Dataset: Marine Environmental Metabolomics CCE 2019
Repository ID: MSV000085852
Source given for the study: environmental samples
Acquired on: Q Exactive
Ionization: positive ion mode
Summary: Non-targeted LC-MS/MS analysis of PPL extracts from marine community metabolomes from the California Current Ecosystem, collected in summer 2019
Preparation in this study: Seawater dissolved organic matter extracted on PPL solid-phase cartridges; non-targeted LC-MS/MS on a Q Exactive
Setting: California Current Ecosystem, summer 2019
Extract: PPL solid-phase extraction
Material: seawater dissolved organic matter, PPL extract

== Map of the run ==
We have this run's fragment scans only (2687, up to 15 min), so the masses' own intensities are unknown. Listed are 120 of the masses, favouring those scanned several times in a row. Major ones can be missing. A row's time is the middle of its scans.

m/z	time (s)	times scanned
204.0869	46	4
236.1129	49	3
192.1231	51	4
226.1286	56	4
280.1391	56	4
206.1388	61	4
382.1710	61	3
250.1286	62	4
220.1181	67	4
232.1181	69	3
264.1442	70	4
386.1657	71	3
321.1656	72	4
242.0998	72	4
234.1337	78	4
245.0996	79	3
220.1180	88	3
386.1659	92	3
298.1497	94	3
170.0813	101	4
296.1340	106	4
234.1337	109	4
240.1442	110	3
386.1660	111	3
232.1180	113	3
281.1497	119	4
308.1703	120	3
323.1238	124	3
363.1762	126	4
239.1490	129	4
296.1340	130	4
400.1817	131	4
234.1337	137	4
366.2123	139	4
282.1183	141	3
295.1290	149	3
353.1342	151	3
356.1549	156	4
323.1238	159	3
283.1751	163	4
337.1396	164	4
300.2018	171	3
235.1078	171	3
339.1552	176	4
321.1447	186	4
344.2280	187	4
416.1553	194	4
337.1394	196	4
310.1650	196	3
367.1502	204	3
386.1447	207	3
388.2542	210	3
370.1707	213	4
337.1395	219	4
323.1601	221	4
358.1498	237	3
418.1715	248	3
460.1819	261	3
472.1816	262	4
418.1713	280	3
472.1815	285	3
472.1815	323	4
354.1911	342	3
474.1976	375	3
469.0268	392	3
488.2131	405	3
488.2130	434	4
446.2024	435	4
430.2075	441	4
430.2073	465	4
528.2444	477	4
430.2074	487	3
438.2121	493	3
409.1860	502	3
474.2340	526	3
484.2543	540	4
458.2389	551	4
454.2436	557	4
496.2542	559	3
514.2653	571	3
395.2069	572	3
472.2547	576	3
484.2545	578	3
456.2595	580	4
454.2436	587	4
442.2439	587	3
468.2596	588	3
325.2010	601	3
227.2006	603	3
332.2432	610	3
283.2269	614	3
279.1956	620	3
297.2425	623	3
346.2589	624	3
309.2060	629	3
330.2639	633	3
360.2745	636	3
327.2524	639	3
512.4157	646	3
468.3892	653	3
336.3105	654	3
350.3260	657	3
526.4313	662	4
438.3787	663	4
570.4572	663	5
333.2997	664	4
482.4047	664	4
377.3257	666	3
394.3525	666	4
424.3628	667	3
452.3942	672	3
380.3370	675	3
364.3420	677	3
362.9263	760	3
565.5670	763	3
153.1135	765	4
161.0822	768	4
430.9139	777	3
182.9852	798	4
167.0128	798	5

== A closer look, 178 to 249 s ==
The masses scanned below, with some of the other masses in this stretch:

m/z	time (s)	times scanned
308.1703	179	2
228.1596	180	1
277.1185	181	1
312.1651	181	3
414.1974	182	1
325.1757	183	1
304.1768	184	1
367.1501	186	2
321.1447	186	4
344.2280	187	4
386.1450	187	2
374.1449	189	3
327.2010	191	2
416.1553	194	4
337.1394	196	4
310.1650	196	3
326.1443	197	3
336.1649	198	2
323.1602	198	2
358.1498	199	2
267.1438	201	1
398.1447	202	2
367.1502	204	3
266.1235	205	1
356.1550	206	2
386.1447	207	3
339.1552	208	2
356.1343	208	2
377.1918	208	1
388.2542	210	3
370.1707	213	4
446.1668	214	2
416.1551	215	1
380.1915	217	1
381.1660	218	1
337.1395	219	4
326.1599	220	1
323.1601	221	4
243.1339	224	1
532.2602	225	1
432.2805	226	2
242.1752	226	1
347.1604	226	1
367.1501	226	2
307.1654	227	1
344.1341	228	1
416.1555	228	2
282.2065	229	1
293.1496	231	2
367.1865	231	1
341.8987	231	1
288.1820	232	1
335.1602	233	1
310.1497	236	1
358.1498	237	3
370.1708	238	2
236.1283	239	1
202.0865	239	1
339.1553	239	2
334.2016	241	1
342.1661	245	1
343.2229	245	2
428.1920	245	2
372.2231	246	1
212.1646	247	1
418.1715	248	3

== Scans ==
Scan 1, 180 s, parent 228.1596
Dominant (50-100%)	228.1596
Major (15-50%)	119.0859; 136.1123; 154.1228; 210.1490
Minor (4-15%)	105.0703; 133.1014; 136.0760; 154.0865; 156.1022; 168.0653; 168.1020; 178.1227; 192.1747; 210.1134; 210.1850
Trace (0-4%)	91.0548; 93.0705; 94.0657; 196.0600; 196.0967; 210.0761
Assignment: Ion C12H22NO3+, likely [M+H]+ of C12H21NO3; structure open.
Fragment ions:
- 91.0548 = C7H7+
- 93.0705 = C7H9+
- 94.0657 = C6H8N+
- 105.0703 = C8H9+
- 119.0859 = C9H11+
- 133.1014 = C10H13+
- 136.1123 = C9H14N+ (loss of C3H8O3)
- 154.0865 = C8H12NO2+ (loss of C4H10O)
- 154.1228 = C9H16NO+ (loss of C3H6O2)
- 156.1022 = C8H14NO2+ (loss of C4H8O)
- 168.1020 = C9H14NO2+ (loss of C3H8O)
- 178.1227 = C11H16NO+
- 210.1490 = C12H20NO2+ (loss of H2O)
- 228.1596 = C12H22NO3+ (precursor)

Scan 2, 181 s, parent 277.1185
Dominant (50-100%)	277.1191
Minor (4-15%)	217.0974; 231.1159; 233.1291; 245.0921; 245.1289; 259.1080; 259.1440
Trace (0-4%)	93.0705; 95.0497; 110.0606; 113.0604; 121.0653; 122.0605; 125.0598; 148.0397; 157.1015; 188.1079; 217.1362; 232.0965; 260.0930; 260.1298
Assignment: Ion formula C14H17N2O4+; adduct and structure open.
Fragment ions:
- 93.0705 = C7H9+
- 95.0497 = C6H7O+
- 110.0606 = C6H8NO+
- 113.0604 = C6H9O2+
- 121.0653 = C8H9O+
- 122.0605 = C7H8NO+
- 125.0598 = C7H9O2+
- 148.0397 = C8H6NO2+
- 157.1015 = C12H13+
- 188.1079 = C12H14NO+ (loss of C2H3NO3)
- 217.0974 = C12H13N2O2+ (loss of C2H4O2)
- 233.1291 = C13H17N2O2+ (loss of CO2)
- 245.0921 = C13H13N2O3+ (loss of CH4O)
- 259.1080 = C14H15N2O3+ (loss of H2O)
- 260.0930 = C14H14NO4+ (loss of NH3)
- 277.1191 = C14H17N2O4+ (precursor)

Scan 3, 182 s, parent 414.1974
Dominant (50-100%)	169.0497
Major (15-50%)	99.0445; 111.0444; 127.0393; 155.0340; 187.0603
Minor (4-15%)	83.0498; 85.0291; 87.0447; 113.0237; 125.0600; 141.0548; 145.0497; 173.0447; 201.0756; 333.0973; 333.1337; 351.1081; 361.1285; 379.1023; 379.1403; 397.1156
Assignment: Ion C16H32NO11+, likely [M+NH4]+ of C16H28O11; structure open. Class: Organooxygen compounds.
Fragment ions:
- 83.0498 = C5H7O+
- 85.0291 = C4H5O2+
- 87.0447 = C4H7O2+
- 99.0445 = C5H7O2+
- 111.0444 = C6H7O2+
- 113.0237 = C5H5O3+
- 125.0600 = C7H9O2+
- 127.0393 = C6H7O3+
- 141.0548 = C7H9O3+
- 145.0497 = C6H9O4+
- 155.0340 = C7H7O4+
- 169.0497 = C8H9O4+
- 173.0447 = C7H9O5+
- 187.0603 = C8H11O5+
- 201.0756 = C9H13O5+

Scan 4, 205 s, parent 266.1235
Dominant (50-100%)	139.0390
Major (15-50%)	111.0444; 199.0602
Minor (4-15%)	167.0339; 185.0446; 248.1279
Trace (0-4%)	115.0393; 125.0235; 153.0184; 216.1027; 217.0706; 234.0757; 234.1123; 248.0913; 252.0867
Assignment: Ion C10H20NO7+, likely [M+NH4]+ of C10H16O7; structure open.
Fragment ions:
- 111.0444 = C6H7O2+
- 139.0390 = C7H7O3+
- 167.0339 = C8H7O4+
- 185.0446 = C8H9O5+
- 199.0602 = C9H11O5+

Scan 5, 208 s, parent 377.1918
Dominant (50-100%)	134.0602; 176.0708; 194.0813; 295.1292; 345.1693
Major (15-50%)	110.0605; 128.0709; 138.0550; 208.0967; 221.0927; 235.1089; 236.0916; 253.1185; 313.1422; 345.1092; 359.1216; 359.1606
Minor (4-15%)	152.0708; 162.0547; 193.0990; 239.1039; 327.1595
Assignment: Ion C16H29N2O8+, likely [M+H]+ of C16H28N2O8; structure open.
Fragment ions:
- 110.0605 = C6H8NO+
- 128.0709 = C6H10NO2+
- 134.0602 = C8H8NO+
- 138.0550 = C7H8NO2+
- 152.0708 = C8H10NO2+
- 162.0547 = C9H8NO2+
- 176.0708 = C10H10NO2+
- 194.0813 = C10H12NO3+
- 295.1292 = C14H19N2O5+

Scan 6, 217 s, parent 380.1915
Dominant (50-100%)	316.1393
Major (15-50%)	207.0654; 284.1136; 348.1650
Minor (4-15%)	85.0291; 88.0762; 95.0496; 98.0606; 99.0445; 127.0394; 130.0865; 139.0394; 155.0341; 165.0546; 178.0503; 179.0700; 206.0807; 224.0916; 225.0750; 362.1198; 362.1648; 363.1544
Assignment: Ion C16H30NO9+, likely [M+H]+ of C16H29NO9; structure open.
Fragment ions:
- 85.0291 = C4H5O2+
- 88.0762 = C4H10NO+
- 95.0496 = C6H7O+
- 98.0606 = C5H8NO+
- 99.0445 = C5H7O2+
- 127.0394 = C6H7O3+
- 130.0865 = C6H12NO2+
- 139.0394 = C7H7O3+
- 155.0341 = C7H7O4+
- 165.0546 = C9H9O3+
- 178.0503 = C9H8NO3+
- 179.0700 = C10H11O3+
- 207.0654 = C11H11O4+
- 284.1136 = C13H18NO6+
- 316.1393 = C14H22NO7+

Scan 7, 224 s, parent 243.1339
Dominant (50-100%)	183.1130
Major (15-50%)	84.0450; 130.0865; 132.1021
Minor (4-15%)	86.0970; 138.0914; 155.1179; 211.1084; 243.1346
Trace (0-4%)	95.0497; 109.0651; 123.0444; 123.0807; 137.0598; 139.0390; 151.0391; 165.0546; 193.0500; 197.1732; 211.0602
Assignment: Level 3: related to the [M+H]+ ion of Pyroglutamylvaline, CC(C)C(NC(=O)C1CCC(=O)N1)C(=O)O, with +CH2 (+14.0157 Da). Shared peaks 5, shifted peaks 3. Ion C11H19N2O4+, neutral C11H18N2O4. Reads as one more CH2 (methylated form or homolog). Treat the relationship as a lead only.
Fragment ions:
- 84.0450 = C4H6NO+
- 86.0970 = C5H12N+
- 130.0865 = C6H12NO2+
- 132.1021 = C6H14NO2+
- 138.0914 = C8H12NO+
- 155.1179 = C8H15N2O+ (loss of C3H4O3)
- 183.1130 = C9H15N2O2+ (loss of C2H4O2)
- 211.1084 = C10H15N2O3+ (loss of CH4O)
- 243.1346 = C11H19N2O4+ (precursor)

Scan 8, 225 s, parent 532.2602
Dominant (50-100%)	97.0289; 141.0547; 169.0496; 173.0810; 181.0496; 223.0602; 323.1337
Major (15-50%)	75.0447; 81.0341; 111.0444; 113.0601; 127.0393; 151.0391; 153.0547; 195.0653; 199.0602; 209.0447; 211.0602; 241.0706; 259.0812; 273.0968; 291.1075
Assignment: Ion C21H42NO14+, likely [M+NH4]+ of C21H38O14; structure open. Class: Organooxygen compounds.
Fragment ions:
- 75.0447 = C3H7O2+
- 81.0341 = C5H5O+
- 97.0289 = C5H5O2+
- 111.0444 = C6H7O2+
- 113.0601 = C6H9O2+
- 127.0393 = C6H7O3+
- 141.0547 = C7H9O3+
- 151.0391 = C8H7O3+
- 153.0547 = C8H9O3+
- 169.0496 = C8H9O4+
- 173.0810 = C8H13O4+
- 181.0496 = C9H9O4+
- 195.0653 = C10H11O4+
- 199.0602 = C9H11O5+
- 209.0447 = C10H9O5+
- 211.0602 = C10H11O5+
- 223.0602 = C11H11O5+
- 241.0706 = C11H13O6+

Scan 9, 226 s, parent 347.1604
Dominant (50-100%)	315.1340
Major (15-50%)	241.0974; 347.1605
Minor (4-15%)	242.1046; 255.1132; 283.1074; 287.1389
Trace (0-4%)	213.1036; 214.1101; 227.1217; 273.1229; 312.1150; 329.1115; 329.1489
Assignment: Ion formula C18H23N2O5+; adduct and structure open.

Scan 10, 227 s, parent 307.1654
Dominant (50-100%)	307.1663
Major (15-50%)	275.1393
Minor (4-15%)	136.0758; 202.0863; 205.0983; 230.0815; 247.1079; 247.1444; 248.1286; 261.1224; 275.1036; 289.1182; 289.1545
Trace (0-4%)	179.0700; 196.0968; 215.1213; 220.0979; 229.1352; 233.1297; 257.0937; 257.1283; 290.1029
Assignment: Ion formula C16H23N2O4+; adduct and structure open.
Fragment ions:
- 136.0758 = C8H10NO+
- 179.0700 = C10H11O3+
- 196.0968 = C10H14NO3+
- 202.0863 = C12H12NO2+
- 205.0983 = C11H13N2O2+
- 220.0979 = C12H14NO3+ (loss of C4H9NO)
- 229.1352 = C14H17N2O+ (loss of C2H6O3)
- 230.0815 = C13H12NO3+
- 233.1297 = C13H17N2O2+ (loss of C3H6O2)
- 247.1079 = C13H15N2O3+ (loss of C3H8O)
- 247.1444 = C14H19N2O2+ (loss of C2H4O2)
- 248.1286 = C14H18NO3+ (loss of C2H5NO)
- 275.1393 = C15H19N2O3+ (loss of CH4O)
- 307.1663 = C16H23N2O4+ (precursor)

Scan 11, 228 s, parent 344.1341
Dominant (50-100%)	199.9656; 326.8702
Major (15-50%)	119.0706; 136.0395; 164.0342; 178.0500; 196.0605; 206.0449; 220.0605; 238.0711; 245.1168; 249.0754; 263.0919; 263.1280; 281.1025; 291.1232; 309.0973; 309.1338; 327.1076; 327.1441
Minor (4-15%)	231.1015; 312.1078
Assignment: Ion formula C15H22NO8+; adduct and structure open.
Fragment ions:
- 119.0706 = C5H11O3+
- 164.0342 = C8H6NO3+
- 178.0500 = C9H8NO3+
- 196.0605 = C9H10NO4+
- 231.1015 = C14H15O3+
- 238.0711 = C11H12NO5+
- 263.0919 = C14H15O5+
- 281.1025 = C14H17O6+ (loss of CH5NO2)
- 309.0973 = C15H17O7+ (loss of H2O + NH3)
- 327.1076 = C15H19O8+ (loss of NH3)

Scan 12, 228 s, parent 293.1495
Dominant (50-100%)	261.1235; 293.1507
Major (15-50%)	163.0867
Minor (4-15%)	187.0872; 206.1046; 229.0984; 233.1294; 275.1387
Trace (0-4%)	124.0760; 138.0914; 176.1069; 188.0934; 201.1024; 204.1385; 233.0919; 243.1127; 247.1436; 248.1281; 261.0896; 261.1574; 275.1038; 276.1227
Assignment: Ion C15H21N2O4+, likely [M+H]+ of C15H20N2O4; structure open.
Fragment ions:
- 124.0760 = C7H10NO+
- 138.0914 = C8H12NO+
- 163.0867 = C9H11N2O+
- 176.1069 = C11H14NO+
- 187.0872 = C11H11N2O+
- 201.1024 = C12H13N2O+ (loss of C3H8O3)
- 229.0984 = C13H13N2O2+
- 233.1294 = C13H17N2O2+ (loss of C2H4O2)
- 248.1281 = C14H18NO3+ (loss of CH3NO)
- 261.1235 = C14H17N2O3+ (loss of CH4O)
- 293.1507 = C15H21N2O4+ (precursor)

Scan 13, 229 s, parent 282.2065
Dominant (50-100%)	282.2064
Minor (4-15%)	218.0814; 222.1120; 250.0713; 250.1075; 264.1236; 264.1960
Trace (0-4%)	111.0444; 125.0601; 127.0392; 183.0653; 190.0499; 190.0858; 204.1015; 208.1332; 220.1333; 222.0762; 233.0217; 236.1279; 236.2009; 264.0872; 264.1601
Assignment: Tentative composition C16H28NO3+.

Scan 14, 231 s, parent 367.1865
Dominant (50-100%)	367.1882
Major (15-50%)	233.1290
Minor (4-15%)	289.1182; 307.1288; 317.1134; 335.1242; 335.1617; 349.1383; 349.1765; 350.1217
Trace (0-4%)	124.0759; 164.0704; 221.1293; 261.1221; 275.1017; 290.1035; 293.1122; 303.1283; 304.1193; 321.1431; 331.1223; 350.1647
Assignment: Tentative composition C18H27N2O6+.

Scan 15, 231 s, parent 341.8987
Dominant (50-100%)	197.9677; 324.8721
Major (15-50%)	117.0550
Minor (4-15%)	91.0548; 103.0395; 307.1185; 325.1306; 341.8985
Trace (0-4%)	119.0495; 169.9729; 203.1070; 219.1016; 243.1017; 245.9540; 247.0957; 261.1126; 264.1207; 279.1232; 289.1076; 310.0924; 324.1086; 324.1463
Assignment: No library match. Formula: undetermined. Precursor loses NH3 to 324.8721. Low-mass fragments fit 117.0550 C5H9O3+, 103.0395 C4H7O3+.

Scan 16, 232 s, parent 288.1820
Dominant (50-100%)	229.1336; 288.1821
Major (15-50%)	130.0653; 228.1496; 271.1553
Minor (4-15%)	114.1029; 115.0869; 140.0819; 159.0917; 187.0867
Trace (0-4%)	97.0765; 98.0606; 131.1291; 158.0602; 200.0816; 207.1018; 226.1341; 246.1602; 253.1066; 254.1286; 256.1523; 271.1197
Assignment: Ion C15H22N5O+, likely [M+H]+ of C15H21N5O; structure open. Class: Indoles and derivatives.
Candidates for C15H21N5O [M+H]+, with the chance of each:
- NC(N)=NCCCCNC(=O)Cc1c[nH]c2ccccc12 48%
- something else 52%
Fragment ions:
- 114.1029 = C5H12N3+
- 115.0869 = C5H11N2O+
- 130.0653 = C9H8N+
- 140.0819 = C6H10N3O+
- 158.0602 = C10H8NO+
- 159.0917 = C10H11N2+
- 187.0867 = C11H11N2O+
- 228.1496 = C14H18N3+ (loss of CH4N2O)
- 229.1336 = C14H17N2O+ (loss of CH5N3)
- 246.1602 = C14H20N3O+ (loss of CH2N2)
- 288.1821 = C15H22N5O+ (precursor)

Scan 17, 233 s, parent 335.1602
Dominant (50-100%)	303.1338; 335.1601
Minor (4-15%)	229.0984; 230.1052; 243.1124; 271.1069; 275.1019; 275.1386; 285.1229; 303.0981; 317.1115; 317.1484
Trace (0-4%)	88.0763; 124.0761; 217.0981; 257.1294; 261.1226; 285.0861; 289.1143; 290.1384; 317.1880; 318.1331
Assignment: Ion formula C17H23N2O5+; adduct and structure open. Another ion of the same compound would help confirm this.

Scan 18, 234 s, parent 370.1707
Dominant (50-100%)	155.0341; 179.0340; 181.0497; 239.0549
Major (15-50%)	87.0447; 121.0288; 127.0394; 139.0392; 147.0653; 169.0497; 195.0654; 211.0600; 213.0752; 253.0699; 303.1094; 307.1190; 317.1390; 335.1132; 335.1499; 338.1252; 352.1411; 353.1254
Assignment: Ion C14H28NO10+, likely [M+NH4]+ of C14H24O10; structure open.
Fragment ions:
- 87.0447 = C4H7O2+
- 121.0288 = C7H5O2+
- 127.0394 = C6H7O3+
- 139.0392 = C7H7O3+
- 147.0653 = C6H11O4+
- 155.0341 = C7H7O4+
- 169.0497 = C8H9O4+
- 179.0340 = C9H7O4+
- 181.0497 = C9H9O4+
- 195.0654 = C10H11O4+
- 239.0549 = C11H11O6+
- 303.1094 = C13H19O8+

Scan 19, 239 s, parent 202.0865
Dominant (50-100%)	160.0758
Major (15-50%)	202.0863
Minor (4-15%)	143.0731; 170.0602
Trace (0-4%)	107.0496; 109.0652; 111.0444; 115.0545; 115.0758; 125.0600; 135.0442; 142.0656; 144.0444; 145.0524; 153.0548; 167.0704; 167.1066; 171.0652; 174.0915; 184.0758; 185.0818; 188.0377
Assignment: Ion formula C12H12NO2+; adduct and structure open.
Fragment ions:
- 160.0758 = C10H10NO+ (loss of C2H2O)
- 170.0602 = C11H8NO+ (loss of CH4O)
- 202.0863 = C12H12NO2+ (precursor)

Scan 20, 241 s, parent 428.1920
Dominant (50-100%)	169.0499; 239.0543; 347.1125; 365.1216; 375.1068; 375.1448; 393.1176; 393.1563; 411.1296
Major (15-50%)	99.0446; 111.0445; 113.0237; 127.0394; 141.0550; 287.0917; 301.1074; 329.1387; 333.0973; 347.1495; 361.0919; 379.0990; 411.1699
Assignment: Ion C20H30NO9+, likely [M+NH4]+ of C20H26O9; structure open.
Fragment ions:
- 99.0446 = C5H7O2+
- 111.0445 = C6H7O2+
- 113.0237 = C5H5O3+
- 127.0394 = C6H7O3+
- 141.0550 = C7H9O3+
- 169.0499 = C8H9O4+
- 301.1074 = C17H17O5+
- 329.1387 = C19H21O5+
- 333.0973 = C17H17O7+
- 347.1495 = C19H23O6+
- 375.1448 = C20H23O7+ (loss of 2 H2O + NH3)
- 393.1563 = C20H25O8+ (loss of H2O + NH3)

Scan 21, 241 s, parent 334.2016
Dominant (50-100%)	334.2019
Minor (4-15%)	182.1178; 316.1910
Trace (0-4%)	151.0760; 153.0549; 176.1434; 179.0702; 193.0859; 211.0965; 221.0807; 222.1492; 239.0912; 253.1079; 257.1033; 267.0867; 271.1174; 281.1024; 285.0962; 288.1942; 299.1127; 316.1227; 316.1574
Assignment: Ion C19H28NO4+, likely [M+H]+ of C19H27NO4; structure open.
Fragment ions:
- 151.0760 = C9H11O2+
- 153.0549 = C8H9O3+
- 176.1434 = C12H18N+
- 179.0702 = C10H11O3+
- 182.1178 = C10H16NO2+
- 193.0859 = C11H13O3+
- 211.0965 = C11H15O4+
- 222.1492 = C13H20NO2+
- 316.1910 = C19H26NO3+ (loss of H2O)
- 334.2019 = C19H28NO4+ (precursor)

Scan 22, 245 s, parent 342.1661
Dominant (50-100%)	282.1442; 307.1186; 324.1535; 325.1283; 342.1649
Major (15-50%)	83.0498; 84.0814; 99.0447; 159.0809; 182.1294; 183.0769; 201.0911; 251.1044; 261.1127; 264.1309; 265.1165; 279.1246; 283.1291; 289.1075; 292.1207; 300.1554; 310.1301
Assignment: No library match. Formula: undetermined. Precursor loses C2H2O to 300.1554, C3H9NO2 to 251.1044. Low-mass fragments fit 99.0447 C5H7O2+, 84.0814 C5H10N+, 83.0498 C5H7O+. Commonly read as 84.0814 (lysine or pipecolate immonium), though other structures fit.

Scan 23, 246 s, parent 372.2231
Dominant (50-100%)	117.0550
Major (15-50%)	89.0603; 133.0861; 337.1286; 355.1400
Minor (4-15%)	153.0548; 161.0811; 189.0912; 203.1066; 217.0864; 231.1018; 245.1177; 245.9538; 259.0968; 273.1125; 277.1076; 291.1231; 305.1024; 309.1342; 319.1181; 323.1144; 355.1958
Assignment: [M+NH4]+ of C15H30O9; a weak lead is COC(=O)COCCOCCOCCOCCOCCOCCO or something close to it. Class: Carboxylic acids and derivatives.
Candidates for C15H30O9 [M+NH4]+, with the chance of each:
- COC(=O)COCCOCCOCCOCCOCCOCCO 17%
- O=C(O)CCOCCOCCOCCOCCOCCOCCO 4%
- something else 79%
Fragment ions:
- 89.0603 = C4H9O2+
- 117.0550 = C5H9O3+
- 133.0861 = C6H13O3+
- 153.0548 = C8H9O3+
- 161.0811 = C7H13O4+
- 189.0912 = C12H13O2+
- 203.1066 = C13H15O2+

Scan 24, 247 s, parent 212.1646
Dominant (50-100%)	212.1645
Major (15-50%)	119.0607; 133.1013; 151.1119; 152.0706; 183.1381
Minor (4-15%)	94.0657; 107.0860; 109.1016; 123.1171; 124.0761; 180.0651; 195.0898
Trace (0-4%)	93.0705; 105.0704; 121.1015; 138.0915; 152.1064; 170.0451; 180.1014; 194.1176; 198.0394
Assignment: Tentative composition C12H22NO2+.
Fragment ions:
- 93.0705 = C7H9+
- 94.0657 = C6H8N+
- 105.0704 = C8H9+
- 107.0860 = C8H11+
- 109.1016 = C8H13+
- 121.1015 = C9H13+ (loss of C3H9NO2)
- 123.1171 = C9H15+ (loss of C3H7NO2)
- 124.0761 = C7H10NO+ (loss of C5H12O)
- 133.1013 = C10H13+
- 138.0915 = C8H12NO+ (loss of C4H10O)
- 151.1119 = C10H15O+ (loss of C2H7NO)
- 183.1381 = C11H19O2+ (loss of CH3N)
- 212.1645 = C12H22NO2+ (precursor)

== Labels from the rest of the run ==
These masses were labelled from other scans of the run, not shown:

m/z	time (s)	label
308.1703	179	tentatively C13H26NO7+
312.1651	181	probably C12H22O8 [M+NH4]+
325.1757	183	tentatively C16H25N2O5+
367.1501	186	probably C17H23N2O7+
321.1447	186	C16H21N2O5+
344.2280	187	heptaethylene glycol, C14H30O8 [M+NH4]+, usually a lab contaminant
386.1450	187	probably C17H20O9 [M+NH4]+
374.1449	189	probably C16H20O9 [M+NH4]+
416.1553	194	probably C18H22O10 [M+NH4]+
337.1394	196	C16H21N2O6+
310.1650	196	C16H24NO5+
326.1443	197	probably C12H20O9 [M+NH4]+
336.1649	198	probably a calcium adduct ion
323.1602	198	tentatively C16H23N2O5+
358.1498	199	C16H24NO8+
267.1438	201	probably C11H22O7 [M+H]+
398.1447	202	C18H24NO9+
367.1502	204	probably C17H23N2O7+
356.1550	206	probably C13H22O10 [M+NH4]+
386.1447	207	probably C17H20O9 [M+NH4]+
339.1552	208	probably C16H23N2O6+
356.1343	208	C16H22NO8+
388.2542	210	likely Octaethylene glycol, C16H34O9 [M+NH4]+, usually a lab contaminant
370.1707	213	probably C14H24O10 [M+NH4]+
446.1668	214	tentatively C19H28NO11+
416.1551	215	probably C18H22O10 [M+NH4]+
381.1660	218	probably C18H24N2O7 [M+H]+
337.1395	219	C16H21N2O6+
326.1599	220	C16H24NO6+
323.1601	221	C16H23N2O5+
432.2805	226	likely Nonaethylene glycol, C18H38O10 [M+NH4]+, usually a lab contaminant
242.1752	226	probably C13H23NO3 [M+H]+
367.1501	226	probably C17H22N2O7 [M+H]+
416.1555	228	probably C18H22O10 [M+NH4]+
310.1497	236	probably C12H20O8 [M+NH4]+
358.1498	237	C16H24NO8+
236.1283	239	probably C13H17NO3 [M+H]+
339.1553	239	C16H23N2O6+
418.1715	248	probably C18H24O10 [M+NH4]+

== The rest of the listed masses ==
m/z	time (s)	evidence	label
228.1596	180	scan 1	probably C12H21NO3 [M+H]+
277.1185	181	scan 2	C14H17N2O4+
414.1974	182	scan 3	probably C16H28O11 [M+NH4]+
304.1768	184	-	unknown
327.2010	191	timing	probably [M+H]+ of the molecule that gives 344.2280 (heptaethylene glycol), usually a lab contaminant
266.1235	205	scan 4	probably C10H16O7 [M+NH4]+
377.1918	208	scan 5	probably C16H28N2O8 [M+H]+
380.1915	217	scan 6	probably C16H29NO9 [M+H]+
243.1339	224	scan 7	probably C11H18N2O4 [M+H]+
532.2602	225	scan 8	probably C21H38O14 [M+NH4]+
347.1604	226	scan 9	probably C18H23N2O5+
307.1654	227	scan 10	C16H23N2O4+
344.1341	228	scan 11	C15H22NO8+
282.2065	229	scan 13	tentatively C16H28NO3+
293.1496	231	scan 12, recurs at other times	probably C15H20N2O4 [M+H]+ (perhaps background, or a peak's tail)
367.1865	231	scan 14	tentatively C18H27N2O6+
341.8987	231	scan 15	unknown
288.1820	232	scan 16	probably C15H21N5O [M+H]+
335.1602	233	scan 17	probably C17H23N2O5+
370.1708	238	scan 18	probably C14H24O10 [M+NH4]+
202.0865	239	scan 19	C12H12NO2+
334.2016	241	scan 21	probably C19H27NO4 [M+H]+
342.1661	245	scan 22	unknown
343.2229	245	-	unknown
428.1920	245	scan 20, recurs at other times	probably C20H26O9 [M+NH4]+ (perhaps background, or a peak's tail)
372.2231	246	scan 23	tentatively COC(=O)COCCOCCOCCOCCOCCOCCO or an isomer, C15H30O9 [M+NH4]+, usually a lab contaminant
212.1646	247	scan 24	tentatively C12H22NO2+

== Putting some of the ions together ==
- At 187 s, 2 masses probably come from one molecule, heptaethylene glycol (C14H30O8), usually a lab contaminant: 344.2280 [M+NH4]+ and 327.2010 [M+H]+.